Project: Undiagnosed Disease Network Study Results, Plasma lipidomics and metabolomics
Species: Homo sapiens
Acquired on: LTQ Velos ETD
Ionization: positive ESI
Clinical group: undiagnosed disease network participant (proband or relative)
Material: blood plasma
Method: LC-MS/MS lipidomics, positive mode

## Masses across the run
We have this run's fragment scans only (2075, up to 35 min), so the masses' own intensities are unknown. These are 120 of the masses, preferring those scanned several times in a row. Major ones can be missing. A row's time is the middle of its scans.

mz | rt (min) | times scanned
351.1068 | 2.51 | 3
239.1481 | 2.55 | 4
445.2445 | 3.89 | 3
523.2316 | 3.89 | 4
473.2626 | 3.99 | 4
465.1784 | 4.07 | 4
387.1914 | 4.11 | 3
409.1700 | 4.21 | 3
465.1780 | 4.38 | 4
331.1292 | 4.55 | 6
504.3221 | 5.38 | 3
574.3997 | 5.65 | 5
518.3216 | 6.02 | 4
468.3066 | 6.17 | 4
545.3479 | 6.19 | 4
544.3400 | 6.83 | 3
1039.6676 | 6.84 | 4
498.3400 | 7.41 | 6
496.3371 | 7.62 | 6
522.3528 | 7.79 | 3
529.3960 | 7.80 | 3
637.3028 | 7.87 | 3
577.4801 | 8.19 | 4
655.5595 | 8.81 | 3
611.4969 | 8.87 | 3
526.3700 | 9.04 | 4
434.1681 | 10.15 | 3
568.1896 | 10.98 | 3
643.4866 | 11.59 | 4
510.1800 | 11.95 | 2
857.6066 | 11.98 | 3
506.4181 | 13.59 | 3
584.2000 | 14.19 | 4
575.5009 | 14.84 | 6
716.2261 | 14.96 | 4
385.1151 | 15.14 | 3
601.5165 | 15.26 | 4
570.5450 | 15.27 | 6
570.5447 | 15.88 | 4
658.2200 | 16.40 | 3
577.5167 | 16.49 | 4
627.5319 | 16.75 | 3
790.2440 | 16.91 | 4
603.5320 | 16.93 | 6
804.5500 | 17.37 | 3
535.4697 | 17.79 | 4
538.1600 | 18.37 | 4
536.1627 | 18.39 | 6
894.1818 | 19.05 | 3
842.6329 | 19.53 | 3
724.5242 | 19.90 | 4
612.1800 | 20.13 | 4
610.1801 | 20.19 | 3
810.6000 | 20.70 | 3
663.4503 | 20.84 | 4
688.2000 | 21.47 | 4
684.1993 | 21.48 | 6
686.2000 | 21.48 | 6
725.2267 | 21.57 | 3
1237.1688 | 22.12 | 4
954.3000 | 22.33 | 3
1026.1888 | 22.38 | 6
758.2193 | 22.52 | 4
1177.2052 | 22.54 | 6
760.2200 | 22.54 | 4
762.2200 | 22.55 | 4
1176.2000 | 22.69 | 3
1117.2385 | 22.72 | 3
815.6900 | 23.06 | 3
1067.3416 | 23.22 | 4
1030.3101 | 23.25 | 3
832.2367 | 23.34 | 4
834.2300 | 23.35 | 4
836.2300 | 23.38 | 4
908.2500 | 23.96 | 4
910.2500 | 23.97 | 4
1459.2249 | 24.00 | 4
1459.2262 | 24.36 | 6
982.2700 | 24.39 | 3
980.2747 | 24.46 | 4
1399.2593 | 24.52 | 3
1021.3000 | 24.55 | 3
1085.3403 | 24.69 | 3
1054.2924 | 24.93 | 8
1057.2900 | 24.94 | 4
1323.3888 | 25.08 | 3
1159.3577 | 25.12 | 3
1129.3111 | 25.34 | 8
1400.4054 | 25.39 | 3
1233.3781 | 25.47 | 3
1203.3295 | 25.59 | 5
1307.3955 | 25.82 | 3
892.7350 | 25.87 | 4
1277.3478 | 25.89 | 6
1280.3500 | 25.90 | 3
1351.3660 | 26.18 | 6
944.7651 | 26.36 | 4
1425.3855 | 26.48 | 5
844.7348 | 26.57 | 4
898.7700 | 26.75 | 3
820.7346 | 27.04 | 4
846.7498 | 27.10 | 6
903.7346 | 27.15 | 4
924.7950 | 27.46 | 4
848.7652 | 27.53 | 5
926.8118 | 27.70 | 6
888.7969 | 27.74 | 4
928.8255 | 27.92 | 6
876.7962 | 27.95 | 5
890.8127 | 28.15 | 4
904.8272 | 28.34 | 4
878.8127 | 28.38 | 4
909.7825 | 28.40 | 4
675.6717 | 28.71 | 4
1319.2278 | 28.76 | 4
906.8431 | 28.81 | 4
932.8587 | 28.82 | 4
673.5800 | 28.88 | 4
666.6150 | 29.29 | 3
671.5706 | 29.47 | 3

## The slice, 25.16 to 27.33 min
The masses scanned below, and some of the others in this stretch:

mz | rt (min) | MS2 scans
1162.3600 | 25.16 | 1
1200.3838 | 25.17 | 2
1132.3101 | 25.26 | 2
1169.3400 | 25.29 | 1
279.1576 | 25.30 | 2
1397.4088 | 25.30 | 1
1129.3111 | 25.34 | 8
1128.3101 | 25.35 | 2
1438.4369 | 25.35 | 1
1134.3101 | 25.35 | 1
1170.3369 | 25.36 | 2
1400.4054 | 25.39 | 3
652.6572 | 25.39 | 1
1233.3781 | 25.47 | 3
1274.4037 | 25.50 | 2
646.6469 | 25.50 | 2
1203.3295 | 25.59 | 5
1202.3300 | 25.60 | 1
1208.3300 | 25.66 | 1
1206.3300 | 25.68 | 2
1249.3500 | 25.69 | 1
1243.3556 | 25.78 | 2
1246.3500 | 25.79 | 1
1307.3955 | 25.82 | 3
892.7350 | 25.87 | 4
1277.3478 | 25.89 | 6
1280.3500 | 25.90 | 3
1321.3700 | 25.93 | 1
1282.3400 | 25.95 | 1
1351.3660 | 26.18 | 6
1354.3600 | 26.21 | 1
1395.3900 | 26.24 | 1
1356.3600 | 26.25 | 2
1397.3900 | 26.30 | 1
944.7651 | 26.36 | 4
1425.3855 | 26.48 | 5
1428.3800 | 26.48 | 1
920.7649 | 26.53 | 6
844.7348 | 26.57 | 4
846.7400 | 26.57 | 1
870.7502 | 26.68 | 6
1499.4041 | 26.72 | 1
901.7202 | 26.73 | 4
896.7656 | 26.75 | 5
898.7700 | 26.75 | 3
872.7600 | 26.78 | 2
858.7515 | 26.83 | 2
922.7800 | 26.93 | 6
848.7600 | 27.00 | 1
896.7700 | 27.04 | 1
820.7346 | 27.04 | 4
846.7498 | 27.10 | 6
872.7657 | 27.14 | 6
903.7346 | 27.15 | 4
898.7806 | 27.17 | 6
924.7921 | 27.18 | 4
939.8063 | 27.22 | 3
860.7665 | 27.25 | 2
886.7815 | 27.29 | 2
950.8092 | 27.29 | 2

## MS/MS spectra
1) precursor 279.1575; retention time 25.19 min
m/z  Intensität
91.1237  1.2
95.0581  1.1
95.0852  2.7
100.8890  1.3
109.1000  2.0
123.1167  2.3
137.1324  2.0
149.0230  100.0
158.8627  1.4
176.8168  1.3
[M+H]+ of C16H22O4; a weak lead is Dibutyl phthalate, CCCCOC(=O)c1ccccc1C(=O)OCCCC or something close to it. Class: Benzene and substituted derivatives.
Peaks:
  m/z 149.0230 C8H5O3+

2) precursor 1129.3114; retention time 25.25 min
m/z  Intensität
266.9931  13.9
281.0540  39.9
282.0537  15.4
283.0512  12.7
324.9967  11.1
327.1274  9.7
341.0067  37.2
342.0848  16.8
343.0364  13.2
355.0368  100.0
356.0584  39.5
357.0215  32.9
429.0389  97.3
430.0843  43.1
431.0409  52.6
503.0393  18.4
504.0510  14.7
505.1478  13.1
Likely siloxane background ion. A better scan would help confirm this.

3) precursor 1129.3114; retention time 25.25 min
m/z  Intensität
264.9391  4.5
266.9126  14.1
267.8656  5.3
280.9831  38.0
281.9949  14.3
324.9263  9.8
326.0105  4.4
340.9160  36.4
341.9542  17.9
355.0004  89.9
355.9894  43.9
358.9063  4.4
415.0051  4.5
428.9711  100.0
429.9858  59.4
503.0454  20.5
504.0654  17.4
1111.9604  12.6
Likely siloxane background ion. A better scan would help confirm this.

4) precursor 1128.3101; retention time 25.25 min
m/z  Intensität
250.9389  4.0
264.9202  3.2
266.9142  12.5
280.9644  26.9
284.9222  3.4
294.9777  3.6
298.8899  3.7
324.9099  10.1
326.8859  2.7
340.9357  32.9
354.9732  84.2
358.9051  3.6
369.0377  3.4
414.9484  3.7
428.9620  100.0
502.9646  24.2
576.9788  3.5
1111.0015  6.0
Likely siloxane background ion. A better scan would help confirm this.

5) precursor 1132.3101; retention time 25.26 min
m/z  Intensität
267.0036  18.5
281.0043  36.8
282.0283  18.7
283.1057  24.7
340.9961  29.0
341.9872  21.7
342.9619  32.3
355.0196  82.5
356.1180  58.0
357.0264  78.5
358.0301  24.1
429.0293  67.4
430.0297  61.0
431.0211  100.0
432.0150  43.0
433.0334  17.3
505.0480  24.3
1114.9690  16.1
Likely siloxane background ion. A better scan would help confirm this.

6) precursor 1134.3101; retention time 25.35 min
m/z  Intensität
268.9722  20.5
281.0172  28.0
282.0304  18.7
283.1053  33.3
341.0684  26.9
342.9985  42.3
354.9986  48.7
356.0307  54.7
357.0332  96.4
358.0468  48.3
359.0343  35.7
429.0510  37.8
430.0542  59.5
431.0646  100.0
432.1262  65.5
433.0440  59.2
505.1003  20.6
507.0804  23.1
Likely siloxane background ion. A better scan would help confirm this.

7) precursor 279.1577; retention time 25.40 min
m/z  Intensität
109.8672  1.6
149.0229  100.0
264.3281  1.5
Ion C16H23O4+, likely [M+H]+ of C16H22O4; structure open. Class: Benzene and substituted derivatives.
Ranked candidates for C16H22O4 [M+H]+:
  Dibutyl phthalate, CCCCOC(=O)c1ccccc1C(=O)OCCCC (0.27)
  Diisobutyl phthalate, CC(C)COC(=O)c1ccccc1C(=O)OCC(C)C (0.06)
  Octyl hydrogen phthalate, CCCCCCCCOC(=O)c1ccccc1C(=O)O (0.05)
  other (0.62)
Peaks:
  m/z 149.0229 C8H5O3+

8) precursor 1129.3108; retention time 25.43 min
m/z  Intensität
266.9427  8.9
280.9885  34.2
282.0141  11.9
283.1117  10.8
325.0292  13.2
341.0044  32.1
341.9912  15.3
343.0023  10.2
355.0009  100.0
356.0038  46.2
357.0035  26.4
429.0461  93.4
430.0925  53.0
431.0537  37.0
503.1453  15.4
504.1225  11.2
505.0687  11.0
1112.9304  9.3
Likely siloxane background ion. A better scan would help confirm this.

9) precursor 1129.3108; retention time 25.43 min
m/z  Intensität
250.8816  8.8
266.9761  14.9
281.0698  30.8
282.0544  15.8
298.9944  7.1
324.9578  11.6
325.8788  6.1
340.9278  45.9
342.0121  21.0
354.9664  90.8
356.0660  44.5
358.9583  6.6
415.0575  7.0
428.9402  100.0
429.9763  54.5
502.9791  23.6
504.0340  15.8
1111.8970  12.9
Likely siloxane background ion. A better scan would help confirm this.

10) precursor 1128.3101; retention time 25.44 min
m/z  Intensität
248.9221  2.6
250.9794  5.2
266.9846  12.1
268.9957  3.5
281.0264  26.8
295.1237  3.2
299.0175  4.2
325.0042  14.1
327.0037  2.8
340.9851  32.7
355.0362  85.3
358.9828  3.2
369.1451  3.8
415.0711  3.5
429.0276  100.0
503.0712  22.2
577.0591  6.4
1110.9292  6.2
Likely siloxane background ion. A better scan would help confirm this.

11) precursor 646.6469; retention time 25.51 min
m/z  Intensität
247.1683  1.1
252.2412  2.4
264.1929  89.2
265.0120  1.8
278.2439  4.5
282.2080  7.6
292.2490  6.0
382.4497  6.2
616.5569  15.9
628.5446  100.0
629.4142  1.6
The ion is C43H84NO2+. A better scan would help confirm this. Much of the strong signal is not assigned to this ion.

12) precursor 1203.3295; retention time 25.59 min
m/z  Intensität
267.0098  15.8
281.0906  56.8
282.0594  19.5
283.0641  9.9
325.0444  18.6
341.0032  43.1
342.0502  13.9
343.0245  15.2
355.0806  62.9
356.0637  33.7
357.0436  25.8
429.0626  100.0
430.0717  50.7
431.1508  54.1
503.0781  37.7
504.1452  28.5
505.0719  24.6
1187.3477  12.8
Likely siloxane background ion. A better scan would help confirm this.

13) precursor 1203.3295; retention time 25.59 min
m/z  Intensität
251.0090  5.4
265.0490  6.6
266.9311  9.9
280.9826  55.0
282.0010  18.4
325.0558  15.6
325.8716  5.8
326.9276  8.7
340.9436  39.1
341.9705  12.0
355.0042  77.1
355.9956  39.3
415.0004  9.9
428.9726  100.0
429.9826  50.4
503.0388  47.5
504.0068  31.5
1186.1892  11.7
Likely siloxane background ion. A better scan would help confirm this.

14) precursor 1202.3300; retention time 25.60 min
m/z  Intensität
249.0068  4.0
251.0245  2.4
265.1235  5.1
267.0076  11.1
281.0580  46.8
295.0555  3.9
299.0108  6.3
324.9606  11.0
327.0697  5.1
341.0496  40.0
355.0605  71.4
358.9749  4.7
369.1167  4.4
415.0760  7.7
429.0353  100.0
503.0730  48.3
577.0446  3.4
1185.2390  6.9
Likely siloxane background ion. A better scan would help confirm this.

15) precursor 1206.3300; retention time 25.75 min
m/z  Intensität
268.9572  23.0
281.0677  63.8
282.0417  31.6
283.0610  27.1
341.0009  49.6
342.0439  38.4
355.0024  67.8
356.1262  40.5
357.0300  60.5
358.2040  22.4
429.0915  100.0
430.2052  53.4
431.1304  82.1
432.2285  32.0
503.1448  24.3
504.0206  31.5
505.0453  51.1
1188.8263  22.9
Likely siloxane background ion. A better scan would help confirm this.

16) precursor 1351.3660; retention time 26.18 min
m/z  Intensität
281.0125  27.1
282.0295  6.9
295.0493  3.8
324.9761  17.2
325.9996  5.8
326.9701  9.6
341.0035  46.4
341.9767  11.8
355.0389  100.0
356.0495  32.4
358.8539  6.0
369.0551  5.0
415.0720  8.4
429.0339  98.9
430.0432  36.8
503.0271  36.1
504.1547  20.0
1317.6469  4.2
Likely siloxane background ion. A better scan would help confirm this.

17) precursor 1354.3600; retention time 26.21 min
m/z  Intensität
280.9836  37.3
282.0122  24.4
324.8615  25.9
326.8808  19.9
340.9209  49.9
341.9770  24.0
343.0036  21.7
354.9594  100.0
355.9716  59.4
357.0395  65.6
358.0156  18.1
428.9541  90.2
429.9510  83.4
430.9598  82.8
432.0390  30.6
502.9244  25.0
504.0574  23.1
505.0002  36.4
Likely siloxane background ion. A better scan would help confirm this.

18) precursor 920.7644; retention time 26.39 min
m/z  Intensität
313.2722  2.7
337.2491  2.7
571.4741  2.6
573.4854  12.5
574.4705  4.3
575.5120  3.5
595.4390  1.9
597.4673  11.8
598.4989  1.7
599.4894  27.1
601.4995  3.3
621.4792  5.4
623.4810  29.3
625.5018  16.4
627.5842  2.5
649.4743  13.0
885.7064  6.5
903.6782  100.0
Best ion formula, uncertain: C59H102NO6+. Much of the strong signal is not assigned to this ion.

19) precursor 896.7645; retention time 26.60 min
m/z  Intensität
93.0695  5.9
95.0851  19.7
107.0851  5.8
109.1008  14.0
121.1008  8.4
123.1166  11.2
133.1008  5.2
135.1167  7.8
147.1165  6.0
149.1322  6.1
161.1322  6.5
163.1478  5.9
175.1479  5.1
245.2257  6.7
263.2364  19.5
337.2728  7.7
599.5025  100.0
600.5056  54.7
Level 3: TG 54:6 | C57H98O6 | [M+NH4]+. Only the total of carbons and double bonds is known.
Peaks:
  m/z 599.5025 C39H67O4+
  m/z 337.2728 C21H37O3+
  m/z 263.2364 C18H31O+
  m/z 245.2257 C18H29+
  m/z 175.1479 C13H19+
  m/z 163.1478 C12H19+
  m/z 161.1322 C12H17+
  m/z 149.1322 C11H17+
  m/z 147.1165 C11H15+
  m/z 135.1167 C10H15+
  m/z 133.1008 C10H13+
  m/z 123.1166 C9H15+
  m/z 121.1008 C9H13+
  m/z 109.1008 C8H13+
  m/z 107.0851 C8H11+
  m/z 95.0851 C7H11+
  m/z 93.0695 C7H9+

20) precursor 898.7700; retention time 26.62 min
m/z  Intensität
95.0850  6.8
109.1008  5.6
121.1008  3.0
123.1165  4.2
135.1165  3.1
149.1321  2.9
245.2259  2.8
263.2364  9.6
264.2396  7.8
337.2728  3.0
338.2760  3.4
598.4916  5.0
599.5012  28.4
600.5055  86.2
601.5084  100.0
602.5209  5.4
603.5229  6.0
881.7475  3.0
The ion is C57H102NO6+. The selected precursor is its M+2 isotope peak.

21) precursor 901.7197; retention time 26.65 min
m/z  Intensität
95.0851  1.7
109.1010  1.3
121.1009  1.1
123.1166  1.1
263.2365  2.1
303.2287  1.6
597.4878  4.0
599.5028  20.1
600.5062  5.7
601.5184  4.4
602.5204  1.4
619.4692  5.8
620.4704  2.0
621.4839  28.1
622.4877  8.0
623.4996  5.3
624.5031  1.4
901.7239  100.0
Elutes with scan 19, and together they fit one molecule, C57H98O6, as [M+NH4]+ there and [M+Na]+ here. The ion is then C57H98NaO6+.
Peaks:
  m/z 901.7239 precursor
  m/z 601.5184 C39H69O4+
  m/z 599.5028 C39H67O4+
  m/z 597.4878 C39H65O4+
  m/z 303.2287 C18H32NaO2+
  m/z 263.2365 C18H31O+
  m/z 109.1010 C8H13+
  m/z 95.0851 C7H11+

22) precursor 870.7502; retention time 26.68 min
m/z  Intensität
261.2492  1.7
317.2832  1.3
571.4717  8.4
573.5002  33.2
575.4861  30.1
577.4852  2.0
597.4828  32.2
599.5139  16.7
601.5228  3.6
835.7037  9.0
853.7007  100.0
Best ion formula, uncertain: C55H100NO6+.

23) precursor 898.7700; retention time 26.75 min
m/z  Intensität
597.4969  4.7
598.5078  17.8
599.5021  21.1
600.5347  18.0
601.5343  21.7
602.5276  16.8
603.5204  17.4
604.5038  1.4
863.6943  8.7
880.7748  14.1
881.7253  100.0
The ion is C57H102NO6+. The selected precursor is its M+2 isotope peak.

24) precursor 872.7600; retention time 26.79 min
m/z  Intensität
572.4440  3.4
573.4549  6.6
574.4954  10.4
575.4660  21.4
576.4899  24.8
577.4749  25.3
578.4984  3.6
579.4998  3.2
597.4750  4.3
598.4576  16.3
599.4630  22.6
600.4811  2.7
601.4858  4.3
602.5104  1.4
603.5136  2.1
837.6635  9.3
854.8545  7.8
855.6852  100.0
The ion is C55H100NO6+. The selected precursor is its M+2 isotope peak.

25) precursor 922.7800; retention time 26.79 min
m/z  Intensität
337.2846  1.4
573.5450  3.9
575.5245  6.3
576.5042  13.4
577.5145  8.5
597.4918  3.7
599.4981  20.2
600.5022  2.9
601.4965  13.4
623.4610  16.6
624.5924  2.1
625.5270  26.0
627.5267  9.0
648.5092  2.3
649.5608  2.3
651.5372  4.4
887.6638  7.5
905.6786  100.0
The ion is C59H104NO6+. Much of the strong signal is not assigned to this ion.

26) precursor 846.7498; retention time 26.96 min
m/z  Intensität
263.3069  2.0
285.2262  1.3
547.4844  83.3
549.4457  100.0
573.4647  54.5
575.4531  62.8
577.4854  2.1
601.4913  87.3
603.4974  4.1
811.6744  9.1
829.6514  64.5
Best ion formula, uncertain: C53H100NO6+. A better scan would help confirm this. Much of the strong signal is not assigned to this ion.

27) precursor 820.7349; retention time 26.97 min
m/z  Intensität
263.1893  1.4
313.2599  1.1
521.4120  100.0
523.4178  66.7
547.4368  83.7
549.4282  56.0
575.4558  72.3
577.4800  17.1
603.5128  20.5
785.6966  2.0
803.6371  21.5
Best ion formula, uncertain: C51H98NO6+. Much of the strong signal is not assigned to this ion.

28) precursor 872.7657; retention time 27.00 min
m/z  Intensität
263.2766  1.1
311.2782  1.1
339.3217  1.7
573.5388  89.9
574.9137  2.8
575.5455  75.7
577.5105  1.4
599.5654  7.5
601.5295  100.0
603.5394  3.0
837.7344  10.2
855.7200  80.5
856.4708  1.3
Best ion formula, uncertain: C55H102NO6+.

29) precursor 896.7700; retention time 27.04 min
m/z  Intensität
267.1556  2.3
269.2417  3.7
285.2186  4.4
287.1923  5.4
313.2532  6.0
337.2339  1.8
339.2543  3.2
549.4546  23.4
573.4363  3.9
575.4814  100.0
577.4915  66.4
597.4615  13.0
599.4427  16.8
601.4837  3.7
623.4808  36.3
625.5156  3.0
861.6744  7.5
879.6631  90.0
Best ion formula, uncertain: C57H102NO6+. Much of the strong signal is not assigned to this ion.

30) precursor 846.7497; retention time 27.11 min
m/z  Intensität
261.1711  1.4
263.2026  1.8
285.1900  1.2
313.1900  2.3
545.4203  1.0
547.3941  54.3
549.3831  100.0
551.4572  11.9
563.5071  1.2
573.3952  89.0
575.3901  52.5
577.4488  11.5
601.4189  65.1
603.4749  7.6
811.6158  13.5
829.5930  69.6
Best ion formula, uncertain: C53H100NO6+. Much of the strong signal is not assigned to this ion.

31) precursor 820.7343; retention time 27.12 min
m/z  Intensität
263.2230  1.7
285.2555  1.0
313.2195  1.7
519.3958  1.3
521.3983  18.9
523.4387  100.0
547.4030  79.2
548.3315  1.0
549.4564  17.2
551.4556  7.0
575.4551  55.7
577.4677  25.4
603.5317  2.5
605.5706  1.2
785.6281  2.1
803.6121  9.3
Best ion formula, uncertain: C51H98NO6+. A better scan would help confirm this. Much of the strong signal is not assigned to this ion.

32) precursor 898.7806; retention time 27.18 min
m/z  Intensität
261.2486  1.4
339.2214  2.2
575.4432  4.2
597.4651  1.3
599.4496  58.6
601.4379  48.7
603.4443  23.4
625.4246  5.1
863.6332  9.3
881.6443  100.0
Best ion formula, uncertain: C57H104NO6+. A better scan would help confirm this.

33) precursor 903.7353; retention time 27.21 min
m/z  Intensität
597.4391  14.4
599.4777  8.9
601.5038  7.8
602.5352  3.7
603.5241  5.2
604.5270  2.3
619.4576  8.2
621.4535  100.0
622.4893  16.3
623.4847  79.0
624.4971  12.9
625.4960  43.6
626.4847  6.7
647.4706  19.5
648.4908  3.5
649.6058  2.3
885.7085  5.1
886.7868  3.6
The ion is C57H100NaO6+. A better scan would help confirm this.

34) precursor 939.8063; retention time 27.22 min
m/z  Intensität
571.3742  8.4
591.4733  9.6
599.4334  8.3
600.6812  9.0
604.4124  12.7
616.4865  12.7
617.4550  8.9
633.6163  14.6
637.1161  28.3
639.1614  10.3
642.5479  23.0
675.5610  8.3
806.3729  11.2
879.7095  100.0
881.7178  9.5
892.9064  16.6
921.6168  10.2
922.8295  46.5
Best ion formula, uncertain: C59H107N2O6+. This ion alone may not settle the call.

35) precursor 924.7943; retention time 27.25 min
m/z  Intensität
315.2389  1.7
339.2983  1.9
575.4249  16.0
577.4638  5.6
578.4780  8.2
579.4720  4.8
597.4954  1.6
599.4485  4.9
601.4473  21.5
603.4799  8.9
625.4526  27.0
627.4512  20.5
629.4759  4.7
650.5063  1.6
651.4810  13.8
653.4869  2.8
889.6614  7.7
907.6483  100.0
The ion is C59H106NO6+. A better scan would help confirm this. Much of the strong signal is not assigned to this ion.

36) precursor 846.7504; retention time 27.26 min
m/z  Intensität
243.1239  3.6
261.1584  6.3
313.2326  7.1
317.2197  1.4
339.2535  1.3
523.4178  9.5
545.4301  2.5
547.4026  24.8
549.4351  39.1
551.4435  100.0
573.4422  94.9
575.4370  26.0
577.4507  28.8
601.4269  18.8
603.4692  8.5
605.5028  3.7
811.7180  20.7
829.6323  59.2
The ion is C53H100NO6+. A better scan would help confirm this. Much of the strong signal is not assigned to this ion.

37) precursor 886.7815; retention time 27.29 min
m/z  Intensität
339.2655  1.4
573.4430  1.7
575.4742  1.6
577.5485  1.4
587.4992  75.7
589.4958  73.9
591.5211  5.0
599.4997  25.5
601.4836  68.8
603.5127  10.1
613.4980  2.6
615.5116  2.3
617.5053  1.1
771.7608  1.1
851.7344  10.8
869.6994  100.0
Best ion formula, uncertain: C56H104NO6+. Much of the strong signal is not assigned to this ion.

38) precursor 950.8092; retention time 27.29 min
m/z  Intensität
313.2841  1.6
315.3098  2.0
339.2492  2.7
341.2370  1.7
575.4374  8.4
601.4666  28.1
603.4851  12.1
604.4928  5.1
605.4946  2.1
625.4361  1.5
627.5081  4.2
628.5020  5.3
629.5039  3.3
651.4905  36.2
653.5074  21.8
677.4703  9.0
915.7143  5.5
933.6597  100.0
Best ion formula, uncertain: C61H108NO6+. A better scan would help confirm this. Much of the strong signal is not assigned to this ion.

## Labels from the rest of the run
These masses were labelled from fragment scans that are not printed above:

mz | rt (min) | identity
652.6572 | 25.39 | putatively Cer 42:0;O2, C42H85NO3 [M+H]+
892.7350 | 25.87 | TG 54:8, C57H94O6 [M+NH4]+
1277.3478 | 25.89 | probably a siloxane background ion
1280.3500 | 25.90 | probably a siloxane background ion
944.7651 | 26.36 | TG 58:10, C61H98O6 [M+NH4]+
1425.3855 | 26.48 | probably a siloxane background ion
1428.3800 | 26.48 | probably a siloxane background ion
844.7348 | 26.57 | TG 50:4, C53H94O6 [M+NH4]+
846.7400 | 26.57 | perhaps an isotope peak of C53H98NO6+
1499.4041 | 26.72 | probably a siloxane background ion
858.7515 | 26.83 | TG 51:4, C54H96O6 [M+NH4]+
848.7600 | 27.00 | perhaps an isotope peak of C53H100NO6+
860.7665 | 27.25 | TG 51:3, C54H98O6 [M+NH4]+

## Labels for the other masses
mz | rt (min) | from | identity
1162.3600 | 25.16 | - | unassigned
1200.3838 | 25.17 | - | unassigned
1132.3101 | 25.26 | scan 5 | probably a siloxane background ion
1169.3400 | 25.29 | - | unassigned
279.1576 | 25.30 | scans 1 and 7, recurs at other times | tentatively Dibutyl phthalate or an isomer, C16H22O4 [M+H]+, usually a lab contaminant (perhaps background, or a peak's tail)
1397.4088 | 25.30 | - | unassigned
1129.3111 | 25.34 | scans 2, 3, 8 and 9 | probably a siloxane background ion
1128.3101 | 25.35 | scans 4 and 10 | probably a siloxane background ion
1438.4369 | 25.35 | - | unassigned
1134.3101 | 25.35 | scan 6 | probably a siloxane background ion
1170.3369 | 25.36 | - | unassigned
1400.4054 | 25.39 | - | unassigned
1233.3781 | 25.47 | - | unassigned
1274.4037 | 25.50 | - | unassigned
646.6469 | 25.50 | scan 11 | probably C43H84NO2+ (the spectrum may be mixed)
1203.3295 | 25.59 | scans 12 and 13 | probably a siloxane background ion
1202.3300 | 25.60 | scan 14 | probably a siloxane background ion
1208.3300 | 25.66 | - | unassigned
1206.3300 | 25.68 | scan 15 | probably a siloxane background ion
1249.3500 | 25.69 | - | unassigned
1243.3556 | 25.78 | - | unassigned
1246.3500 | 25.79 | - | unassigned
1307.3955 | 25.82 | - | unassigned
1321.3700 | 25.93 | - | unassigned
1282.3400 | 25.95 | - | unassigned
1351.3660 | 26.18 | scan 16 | probably a siloxane background ion
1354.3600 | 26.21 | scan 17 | probably a siloxane background ion
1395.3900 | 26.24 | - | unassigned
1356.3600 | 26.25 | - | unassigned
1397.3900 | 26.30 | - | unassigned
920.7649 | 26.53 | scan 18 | tentatively C59H102NO6+ (the spectrum may be mixed)
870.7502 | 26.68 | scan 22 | tentatively C55H100NO6+
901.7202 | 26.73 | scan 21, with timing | probably [M+Na]+ of the molecule that gives 896.7656 (TG 54:6)
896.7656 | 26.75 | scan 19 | TG 54:6, C57H98O6 [M+NH4]+
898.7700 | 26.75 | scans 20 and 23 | perhaps an isotope peak of C57H102NO6+
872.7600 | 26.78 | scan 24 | perhaps an isotope peak of C55H100NO6+
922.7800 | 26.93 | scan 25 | probably C59H104NO6+ (the spectrum may be mixed)
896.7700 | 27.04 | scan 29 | tentatively C57H102NO6+ (the spectrum may be mixed)
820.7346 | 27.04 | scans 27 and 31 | tentatively C51H98NO6+ (the spectrum may be mixed)
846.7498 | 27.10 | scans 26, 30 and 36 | tentatively C53H100NO6+ (the spectrum may be mixed)
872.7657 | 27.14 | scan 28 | tentatively C55H102NO6+
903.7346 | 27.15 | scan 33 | probably C57H100NaO6+
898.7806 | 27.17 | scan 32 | tentatively C57H104NO6+
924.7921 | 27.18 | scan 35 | probably C59H106NO6+ (the spectrum may be mixed)
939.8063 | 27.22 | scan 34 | tentatively C59H107N2O6+
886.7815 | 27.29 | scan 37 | tentatively C56H104NO6+ (the spectrum may be mixed)
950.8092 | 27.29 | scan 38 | tentatively C61H108NO6+ (the spectrum may be mixed)

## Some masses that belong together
- At 26.75 min, 2 masses probably come from one molecule, TG 54:6 (C57H98O6): 896.7656 [M+NH4]+ and 901.7202 [M+Na]+.